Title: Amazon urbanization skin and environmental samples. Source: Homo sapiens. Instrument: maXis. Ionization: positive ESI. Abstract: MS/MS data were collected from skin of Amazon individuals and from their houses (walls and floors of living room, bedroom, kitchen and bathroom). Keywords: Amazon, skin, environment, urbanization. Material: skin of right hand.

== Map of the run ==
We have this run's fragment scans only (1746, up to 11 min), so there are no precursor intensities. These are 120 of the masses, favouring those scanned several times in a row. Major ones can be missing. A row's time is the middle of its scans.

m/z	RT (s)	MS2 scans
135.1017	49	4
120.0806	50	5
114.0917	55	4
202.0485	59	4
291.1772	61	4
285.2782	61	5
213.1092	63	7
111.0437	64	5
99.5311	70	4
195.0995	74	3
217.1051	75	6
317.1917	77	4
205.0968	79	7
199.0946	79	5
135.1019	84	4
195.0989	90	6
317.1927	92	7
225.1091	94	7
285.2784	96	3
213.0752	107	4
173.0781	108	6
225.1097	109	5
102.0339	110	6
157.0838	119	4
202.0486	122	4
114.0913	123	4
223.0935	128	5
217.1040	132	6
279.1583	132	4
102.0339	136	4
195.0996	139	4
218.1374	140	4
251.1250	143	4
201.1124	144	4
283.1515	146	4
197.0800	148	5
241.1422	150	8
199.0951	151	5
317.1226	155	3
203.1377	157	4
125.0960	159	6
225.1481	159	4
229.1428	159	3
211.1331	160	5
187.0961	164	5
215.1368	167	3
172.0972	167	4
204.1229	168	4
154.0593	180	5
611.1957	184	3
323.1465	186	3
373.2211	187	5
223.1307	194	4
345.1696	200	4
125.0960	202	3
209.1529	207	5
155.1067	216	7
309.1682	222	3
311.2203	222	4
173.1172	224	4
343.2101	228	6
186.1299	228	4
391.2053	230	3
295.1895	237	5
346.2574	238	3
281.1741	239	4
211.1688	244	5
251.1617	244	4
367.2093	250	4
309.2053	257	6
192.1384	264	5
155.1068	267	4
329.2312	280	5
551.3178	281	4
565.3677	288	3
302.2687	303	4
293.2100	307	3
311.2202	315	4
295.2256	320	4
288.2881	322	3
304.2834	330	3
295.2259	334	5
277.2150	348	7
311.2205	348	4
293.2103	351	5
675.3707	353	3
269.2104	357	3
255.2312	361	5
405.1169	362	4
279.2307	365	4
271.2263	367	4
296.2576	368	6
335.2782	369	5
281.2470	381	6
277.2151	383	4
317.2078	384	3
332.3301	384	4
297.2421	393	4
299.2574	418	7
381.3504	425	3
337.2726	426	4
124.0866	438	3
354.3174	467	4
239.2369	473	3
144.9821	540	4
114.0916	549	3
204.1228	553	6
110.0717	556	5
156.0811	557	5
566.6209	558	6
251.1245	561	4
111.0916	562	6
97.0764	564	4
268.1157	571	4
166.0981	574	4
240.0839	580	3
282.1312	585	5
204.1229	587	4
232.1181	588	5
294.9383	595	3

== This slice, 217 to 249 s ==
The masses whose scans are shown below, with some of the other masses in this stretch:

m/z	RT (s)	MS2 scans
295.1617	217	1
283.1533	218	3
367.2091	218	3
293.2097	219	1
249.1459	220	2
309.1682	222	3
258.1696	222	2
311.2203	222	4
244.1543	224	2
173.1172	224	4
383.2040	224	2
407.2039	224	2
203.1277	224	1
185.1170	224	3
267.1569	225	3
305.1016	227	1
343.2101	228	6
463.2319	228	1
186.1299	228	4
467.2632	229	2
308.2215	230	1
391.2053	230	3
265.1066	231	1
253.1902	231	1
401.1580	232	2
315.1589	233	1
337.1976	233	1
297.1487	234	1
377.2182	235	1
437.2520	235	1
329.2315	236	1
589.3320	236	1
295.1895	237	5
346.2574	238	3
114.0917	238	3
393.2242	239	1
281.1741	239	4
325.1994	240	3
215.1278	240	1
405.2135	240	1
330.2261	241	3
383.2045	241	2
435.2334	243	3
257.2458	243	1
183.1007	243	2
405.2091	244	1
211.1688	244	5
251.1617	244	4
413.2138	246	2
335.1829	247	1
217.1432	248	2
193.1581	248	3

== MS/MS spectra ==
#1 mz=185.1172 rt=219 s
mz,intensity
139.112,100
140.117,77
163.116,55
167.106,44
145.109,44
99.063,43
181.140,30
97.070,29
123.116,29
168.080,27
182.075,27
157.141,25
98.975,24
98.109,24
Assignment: Ion C10H17O3+, likely [M+H]+ of C10H16O3; structure open. Some main peaks are unassigned, so the spectrum may be mixed.

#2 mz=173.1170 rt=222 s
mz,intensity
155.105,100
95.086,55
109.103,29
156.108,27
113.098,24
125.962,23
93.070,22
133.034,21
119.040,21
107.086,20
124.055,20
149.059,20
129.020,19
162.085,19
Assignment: Ion C9H17O3+, likely [M+H]+ of C9H16O3; structure open. Some main peaks are unassigned, so the spectrum may be mixed.

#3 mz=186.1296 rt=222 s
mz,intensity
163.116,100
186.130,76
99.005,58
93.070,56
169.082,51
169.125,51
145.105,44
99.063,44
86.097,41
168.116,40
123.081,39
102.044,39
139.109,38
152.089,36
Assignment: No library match. No confident formula. Fragments with one fitting formula: 86.097 C5H12N+. Commonly read as 86.097 (leucine or isoleucine immonium), though other structures fit.

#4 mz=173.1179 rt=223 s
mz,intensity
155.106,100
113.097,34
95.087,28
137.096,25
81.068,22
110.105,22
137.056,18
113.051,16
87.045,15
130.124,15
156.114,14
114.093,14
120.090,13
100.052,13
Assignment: Ion C9H17O3+, likely [M+H]+ of C9H16O3; structure open.

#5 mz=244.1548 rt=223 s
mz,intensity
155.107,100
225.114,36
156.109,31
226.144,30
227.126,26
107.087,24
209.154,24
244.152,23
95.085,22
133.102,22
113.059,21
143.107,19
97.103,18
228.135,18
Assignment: Composition C12H22NO4+; not identified further.

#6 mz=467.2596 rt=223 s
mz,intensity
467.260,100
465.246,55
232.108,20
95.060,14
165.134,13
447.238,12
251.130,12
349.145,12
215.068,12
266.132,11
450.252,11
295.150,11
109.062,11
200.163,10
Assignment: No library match. Ranked ion formulas (unconfirmed): C21H35N6O6+, score 0.35. Fragments with one fitting formula: 95.060 C5H7N2+.

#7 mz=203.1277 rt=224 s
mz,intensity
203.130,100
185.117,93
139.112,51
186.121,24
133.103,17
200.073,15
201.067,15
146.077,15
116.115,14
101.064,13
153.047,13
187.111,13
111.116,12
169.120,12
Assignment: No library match. No confident formula. Losses from the precursor: H2O to 185.117, CH2O2 + H2O to 139.112. Fragments with one fitting formula: 139.112 C9H15O+.

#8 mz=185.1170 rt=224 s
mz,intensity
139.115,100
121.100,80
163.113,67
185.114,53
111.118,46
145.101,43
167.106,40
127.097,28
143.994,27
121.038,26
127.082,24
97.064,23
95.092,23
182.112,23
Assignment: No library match. No confident formula. Losses from the precursor: H2O to 167.106, CH2O2 + H2O to 121.100.

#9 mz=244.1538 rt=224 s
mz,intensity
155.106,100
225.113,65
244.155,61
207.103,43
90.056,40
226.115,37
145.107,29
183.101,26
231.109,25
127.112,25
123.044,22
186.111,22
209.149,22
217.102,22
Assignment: Ion formula probably C12H22NO4+. Some main peaks are unassigned, so the spectrum may be mixed.

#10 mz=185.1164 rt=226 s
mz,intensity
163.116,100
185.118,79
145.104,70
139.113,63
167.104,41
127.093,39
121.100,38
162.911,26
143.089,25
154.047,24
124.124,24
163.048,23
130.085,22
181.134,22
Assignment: Composition C10H17O3+; not identified further. A better scan would help confirm this. Some main peaks are unassigned, so the spectrum may be mixed.

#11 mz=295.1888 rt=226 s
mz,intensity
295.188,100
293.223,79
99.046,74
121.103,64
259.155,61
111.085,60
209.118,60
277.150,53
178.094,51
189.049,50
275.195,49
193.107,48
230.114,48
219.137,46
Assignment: Ion formula probably C17H27O4+. A better scan would help confirm this. Some main peaks are unassigned, so the spectrum may be mixed.

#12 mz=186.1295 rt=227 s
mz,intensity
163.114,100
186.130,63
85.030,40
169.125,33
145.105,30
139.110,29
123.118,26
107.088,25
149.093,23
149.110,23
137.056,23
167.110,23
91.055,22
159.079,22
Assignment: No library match. No confident formula. Fragments with one fitting formula: 91.055 C7H7+. Commonly read as 91.055 (benzyl or tropylium), though other structures fit.

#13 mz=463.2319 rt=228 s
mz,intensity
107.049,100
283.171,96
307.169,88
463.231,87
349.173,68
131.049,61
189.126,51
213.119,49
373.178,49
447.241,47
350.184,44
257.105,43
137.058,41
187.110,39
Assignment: Tentatively OCC1OC(OC(CCCCc2ccc(O)cc2)CCc2ccc(O)cc2)C(O)C(O)C1O or a related isomer (C25H34O8, [M+H]+). Some main peaks are unassigned, so the spectrum may be mixed.

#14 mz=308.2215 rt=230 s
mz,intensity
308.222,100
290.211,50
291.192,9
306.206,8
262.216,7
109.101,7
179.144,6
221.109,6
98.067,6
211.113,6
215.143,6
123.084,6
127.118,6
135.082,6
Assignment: Ion C18H30NO3+, likely [M+H]+ of C18H29NO3; structure open.
Peak formulas, by exact mass: 308.222 precursor | 290.211 C18H28NO2+ (loss of H2O) | 262.216 C17H28NO+ (loss of CH2O2) | 215.143 C15H19O+ | 179.144 C12H19O+ | 109.101 C8H13+
Candidates for C18H29NO3 [M+H]+, with the chance of each: 18% O=C(O)CC1(CN2CC3(CCCCC3)CC2=O)CCCCC1 | 82% other

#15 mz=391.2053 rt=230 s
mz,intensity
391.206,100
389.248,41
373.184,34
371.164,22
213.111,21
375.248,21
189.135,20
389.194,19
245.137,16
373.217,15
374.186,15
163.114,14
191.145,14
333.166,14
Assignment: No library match. No confident formula.

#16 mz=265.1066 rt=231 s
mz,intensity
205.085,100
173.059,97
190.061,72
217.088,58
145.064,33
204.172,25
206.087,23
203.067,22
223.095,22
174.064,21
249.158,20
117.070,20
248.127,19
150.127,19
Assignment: Composition C14H17O5+; not identified further.

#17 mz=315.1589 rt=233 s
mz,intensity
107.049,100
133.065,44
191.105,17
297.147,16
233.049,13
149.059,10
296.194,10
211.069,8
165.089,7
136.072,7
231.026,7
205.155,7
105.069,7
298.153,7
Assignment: Ion C19H23O4+, likely [M+H]+ of C19H22O4; structure open.
Peak formulas, by exact mass: 297.147 C19H21O3+ (loss of H2O) | 149.059 C9H9O2+ | 133.065 C9H9O+ | 107.049 C7H7O+
Candidates for C19H22O4 [M+H]+, with the chance of each: 15% Platyphyllonol, O=C(CCc1ccc(O)cc1)CC(O)CCc1ccc(O)cc1 | 85% other

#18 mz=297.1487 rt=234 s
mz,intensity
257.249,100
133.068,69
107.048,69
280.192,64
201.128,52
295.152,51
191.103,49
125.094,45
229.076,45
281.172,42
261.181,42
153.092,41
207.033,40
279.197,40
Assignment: Ion formula probably C19H21O3+. Some main peaks are unassigned, so the spectrum may be mixed.

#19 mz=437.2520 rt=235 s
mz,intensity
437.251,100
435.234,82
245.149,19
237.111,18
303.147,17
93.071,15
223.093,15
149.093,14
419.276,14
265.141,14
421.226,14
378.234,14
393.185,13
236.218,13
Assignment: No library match. No confident formula. Fragments with one fitting formula: 93.071 C7H9+.

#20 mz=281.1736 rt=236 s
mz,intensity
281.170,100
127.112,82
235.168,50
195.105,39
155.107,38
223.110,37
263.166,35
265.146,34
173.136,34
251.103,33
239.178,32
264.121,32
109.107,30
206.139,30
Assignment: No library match. Ranked ion formulas (unconfirmed): C10H26N4O3P+, score 0.26. Losses from the precursor: CH2O2 to 235.168.

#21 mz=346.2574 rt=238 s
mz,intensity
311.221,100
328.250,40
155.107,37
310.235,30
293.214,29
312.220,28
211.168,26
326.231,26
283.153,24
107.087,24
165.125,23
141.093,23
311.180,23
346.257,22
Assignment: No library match. Ranked ion formulas (unconfirmed): C18H36NO5+, score 0.69. The first would be C18H35NO5 as [M+H]+. Under C18H36NO5+: fragment formulas: 328.250 C18H34NO4+, 311.221 C18H31O4+, 211.168 C13H23O2+, 155.107 C9H15O2+. Losses from the precursor: H2O + NH3 to 311.221, 2 H2O to 310.235.

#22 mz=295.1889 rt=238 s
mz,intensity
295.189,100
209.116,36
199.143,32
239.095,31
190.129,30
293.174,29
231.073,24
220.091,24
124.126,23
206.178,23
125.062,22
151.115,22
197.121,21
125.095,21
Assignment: Ion formula probably C17H27O4+. A better scan would help confirm this. Some main peaks are unassigned, so the spectrum may be mixed.

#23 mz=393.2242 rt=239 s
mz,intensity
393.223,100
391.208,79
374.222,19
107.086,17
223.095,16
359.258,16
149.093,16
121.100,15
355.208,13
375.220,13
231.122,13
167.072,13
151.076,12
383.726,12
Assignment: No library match. No confident formula. Fragments with one fitting formula: 107.086 C8H11+.

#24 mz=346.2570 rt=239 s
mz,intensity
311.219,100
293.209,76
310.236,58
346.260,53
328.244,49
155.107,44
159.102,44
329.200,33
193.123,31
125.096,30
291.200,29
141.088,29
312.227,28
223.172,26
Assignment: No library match. No confident formula. Losses from the precursor: H2O + NH3 to 311.219, 2 H2O to 310.236.

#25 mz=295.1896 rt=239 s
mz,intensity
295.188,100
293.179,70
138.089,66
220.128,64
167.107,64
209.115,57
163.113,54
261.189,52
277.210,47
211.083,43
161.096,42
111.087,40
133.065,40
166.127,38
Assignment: Ion formula probably C17H27O4+. A better scan would help confirm this. Some main peaks are unassigned, so the spectrum may be mixed.

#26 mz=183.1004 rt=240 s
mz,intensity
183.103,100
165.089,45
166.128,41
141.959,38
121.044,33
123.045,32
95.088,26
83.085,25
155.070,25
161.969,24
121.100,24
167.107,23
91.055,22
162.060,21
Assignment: Ion formula probably C10H15O3+. A better scan would help confirm this.

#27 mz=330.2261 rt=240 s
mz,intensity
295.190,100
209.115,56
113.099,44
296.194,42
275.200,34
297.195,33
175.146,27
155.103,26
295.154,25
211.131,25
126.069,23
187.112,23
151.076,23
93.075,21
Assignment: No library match. No confident formula. Losses from the precursor: H2O + NH3 to 295.190.

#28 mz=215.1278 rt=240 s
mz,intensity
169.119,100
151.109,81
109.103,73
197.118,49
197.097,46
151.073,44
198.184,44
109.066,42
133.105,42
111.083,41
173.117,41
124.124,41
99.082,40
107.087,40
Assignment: Ion formula probably C11H19O4+. Some main peaks are unassigned, so the spectrum may be mixed.

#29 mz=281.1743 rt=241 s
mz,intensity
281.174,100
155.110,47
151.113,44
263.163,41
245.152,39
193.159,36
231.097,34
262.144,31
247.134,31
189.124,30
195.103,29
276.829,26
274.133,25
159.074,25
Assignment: Ion formula probably C16H25O4+. Some main peaks are unassigned, so the spectrum may be mixed.

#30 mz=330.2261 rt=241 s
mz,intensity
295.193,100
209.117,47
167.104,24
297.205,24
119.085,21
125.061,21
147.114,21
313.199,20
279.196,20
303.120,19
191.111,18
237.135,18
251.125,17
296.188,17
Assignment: Ion formula probably C17H32NO5+. Some main peaks are unassigned, so the spectrum may be mixed.

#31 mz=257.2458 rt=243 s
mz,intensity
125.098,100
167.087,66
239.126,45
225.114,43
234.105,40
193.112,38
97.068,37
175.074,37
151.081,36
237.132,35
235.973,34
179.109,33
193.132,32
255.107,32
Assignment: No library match. No confident formula.

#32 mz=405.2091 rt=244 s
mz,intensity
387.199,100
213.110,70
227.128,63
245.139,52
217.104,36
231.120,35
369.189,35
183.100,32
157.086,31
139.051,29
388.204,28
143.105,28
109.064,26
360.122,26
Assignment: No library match. No confident formula. Losses from the precursor: H2O to 387.199, 2 H2O to 369.189.

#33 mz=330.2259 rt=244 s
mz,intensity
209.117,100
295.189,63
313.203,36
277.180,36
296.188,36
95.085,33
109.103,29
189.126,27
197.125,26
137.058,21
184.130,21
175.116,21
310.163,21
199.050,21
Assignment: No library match. Ranked ion formulas (unconfirmed): C17H32NO5+, score 0.17. Losses from the precursor: H2O + NH3 to 295.189. Fragments with one fitting formula: 95.085 C7H11+.

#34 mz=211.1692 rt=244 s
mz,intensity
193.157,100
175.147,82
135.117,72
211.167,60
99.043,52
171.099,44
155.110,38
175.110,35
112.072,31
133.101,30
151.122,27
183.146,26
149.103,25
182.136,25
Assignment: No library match. No confident formula. Losses from the precursor: 2 H2O to 175.147. Fragments with one fitting formula: 135.117 C10H15+.

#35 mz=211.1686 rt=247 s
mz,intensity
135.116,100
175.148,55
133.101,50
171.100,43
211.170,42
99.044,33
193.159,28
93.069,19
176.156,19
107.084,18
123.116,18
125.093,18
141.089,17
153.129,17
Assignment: Composition C13H23O2+; not identified further.

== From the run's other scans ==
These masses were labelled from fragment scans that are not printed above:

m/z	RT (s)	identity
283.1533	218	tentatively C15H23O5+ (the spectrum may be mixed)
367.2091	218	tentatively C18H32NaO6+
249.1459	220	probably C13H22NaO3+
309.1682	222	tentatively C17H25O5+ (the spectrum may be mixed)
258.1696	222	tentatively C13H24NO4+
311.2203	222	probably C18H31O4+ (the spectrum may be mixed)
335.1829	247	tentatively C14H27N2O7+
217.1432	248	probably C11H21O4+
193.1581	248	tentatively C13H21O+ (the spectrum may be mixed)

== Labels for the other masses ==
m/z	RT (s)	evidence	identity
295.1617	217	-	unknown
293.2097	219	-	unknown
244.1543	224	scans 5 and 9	probably C12H22NO4+
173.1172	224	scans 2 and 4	probably C9H16O3 [M+H]+ (the spectrum may be mixed)
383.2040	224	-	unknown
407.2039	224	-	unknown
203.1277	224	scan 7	unknown
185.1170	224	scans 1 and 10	probably C10H16O3 [M+H]+ (the spectrum may be mixed)
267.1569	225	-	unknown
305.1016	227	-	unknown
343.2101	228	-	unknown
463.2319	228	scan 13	tentatively OCC1OC(OC(CCCCc2ccc(O)cc2)CCc2ccc(O)cc2)C(O)C(O)C1O or an isomer, C25H34O8 [M+H]+ (the spectrum may be mixed)
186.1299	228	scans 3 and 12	unknown
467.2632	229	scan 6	unknown
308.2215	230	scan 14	probably C18H29NO3 [M+H]+
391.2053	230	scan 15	unknown
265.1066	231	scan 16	probably C14H17O5+
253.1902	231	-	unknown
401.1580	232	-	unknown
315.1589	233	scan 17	probably C19H22O4 [M+H]+
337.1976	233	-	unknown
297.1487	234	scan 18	tentatively C19H21O3+ (the spectrum may be mixed)
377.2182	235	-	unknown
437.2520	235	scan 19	unknown
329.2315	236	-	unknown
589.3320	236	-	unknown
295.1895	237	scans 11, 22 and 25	tentatively C17H27O4+ (the spectrum may be mixed)
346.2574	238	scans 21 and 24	unknown
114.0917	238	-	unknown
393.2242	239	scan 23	unknown
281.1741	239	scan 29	tentatively C16H25O4+ (the spectrum may be mixed)
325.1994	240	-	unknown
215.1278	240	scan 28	tentatively C11H19O4+ (the spectrum may be mixed)
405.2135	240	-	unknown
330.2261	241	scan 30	tentatively C17H32NO5+ (the spectrum may be mixed)
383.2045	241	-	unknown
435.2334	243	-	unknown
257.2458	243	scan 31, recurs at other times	unknown (perhaps background, or a peak's tail)
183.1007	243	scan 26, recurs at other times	tentatively C10H15O3+ (perhaps background, or a peak's tail)
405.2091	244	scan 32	unknown
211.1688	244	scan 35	probably C13H23O2+
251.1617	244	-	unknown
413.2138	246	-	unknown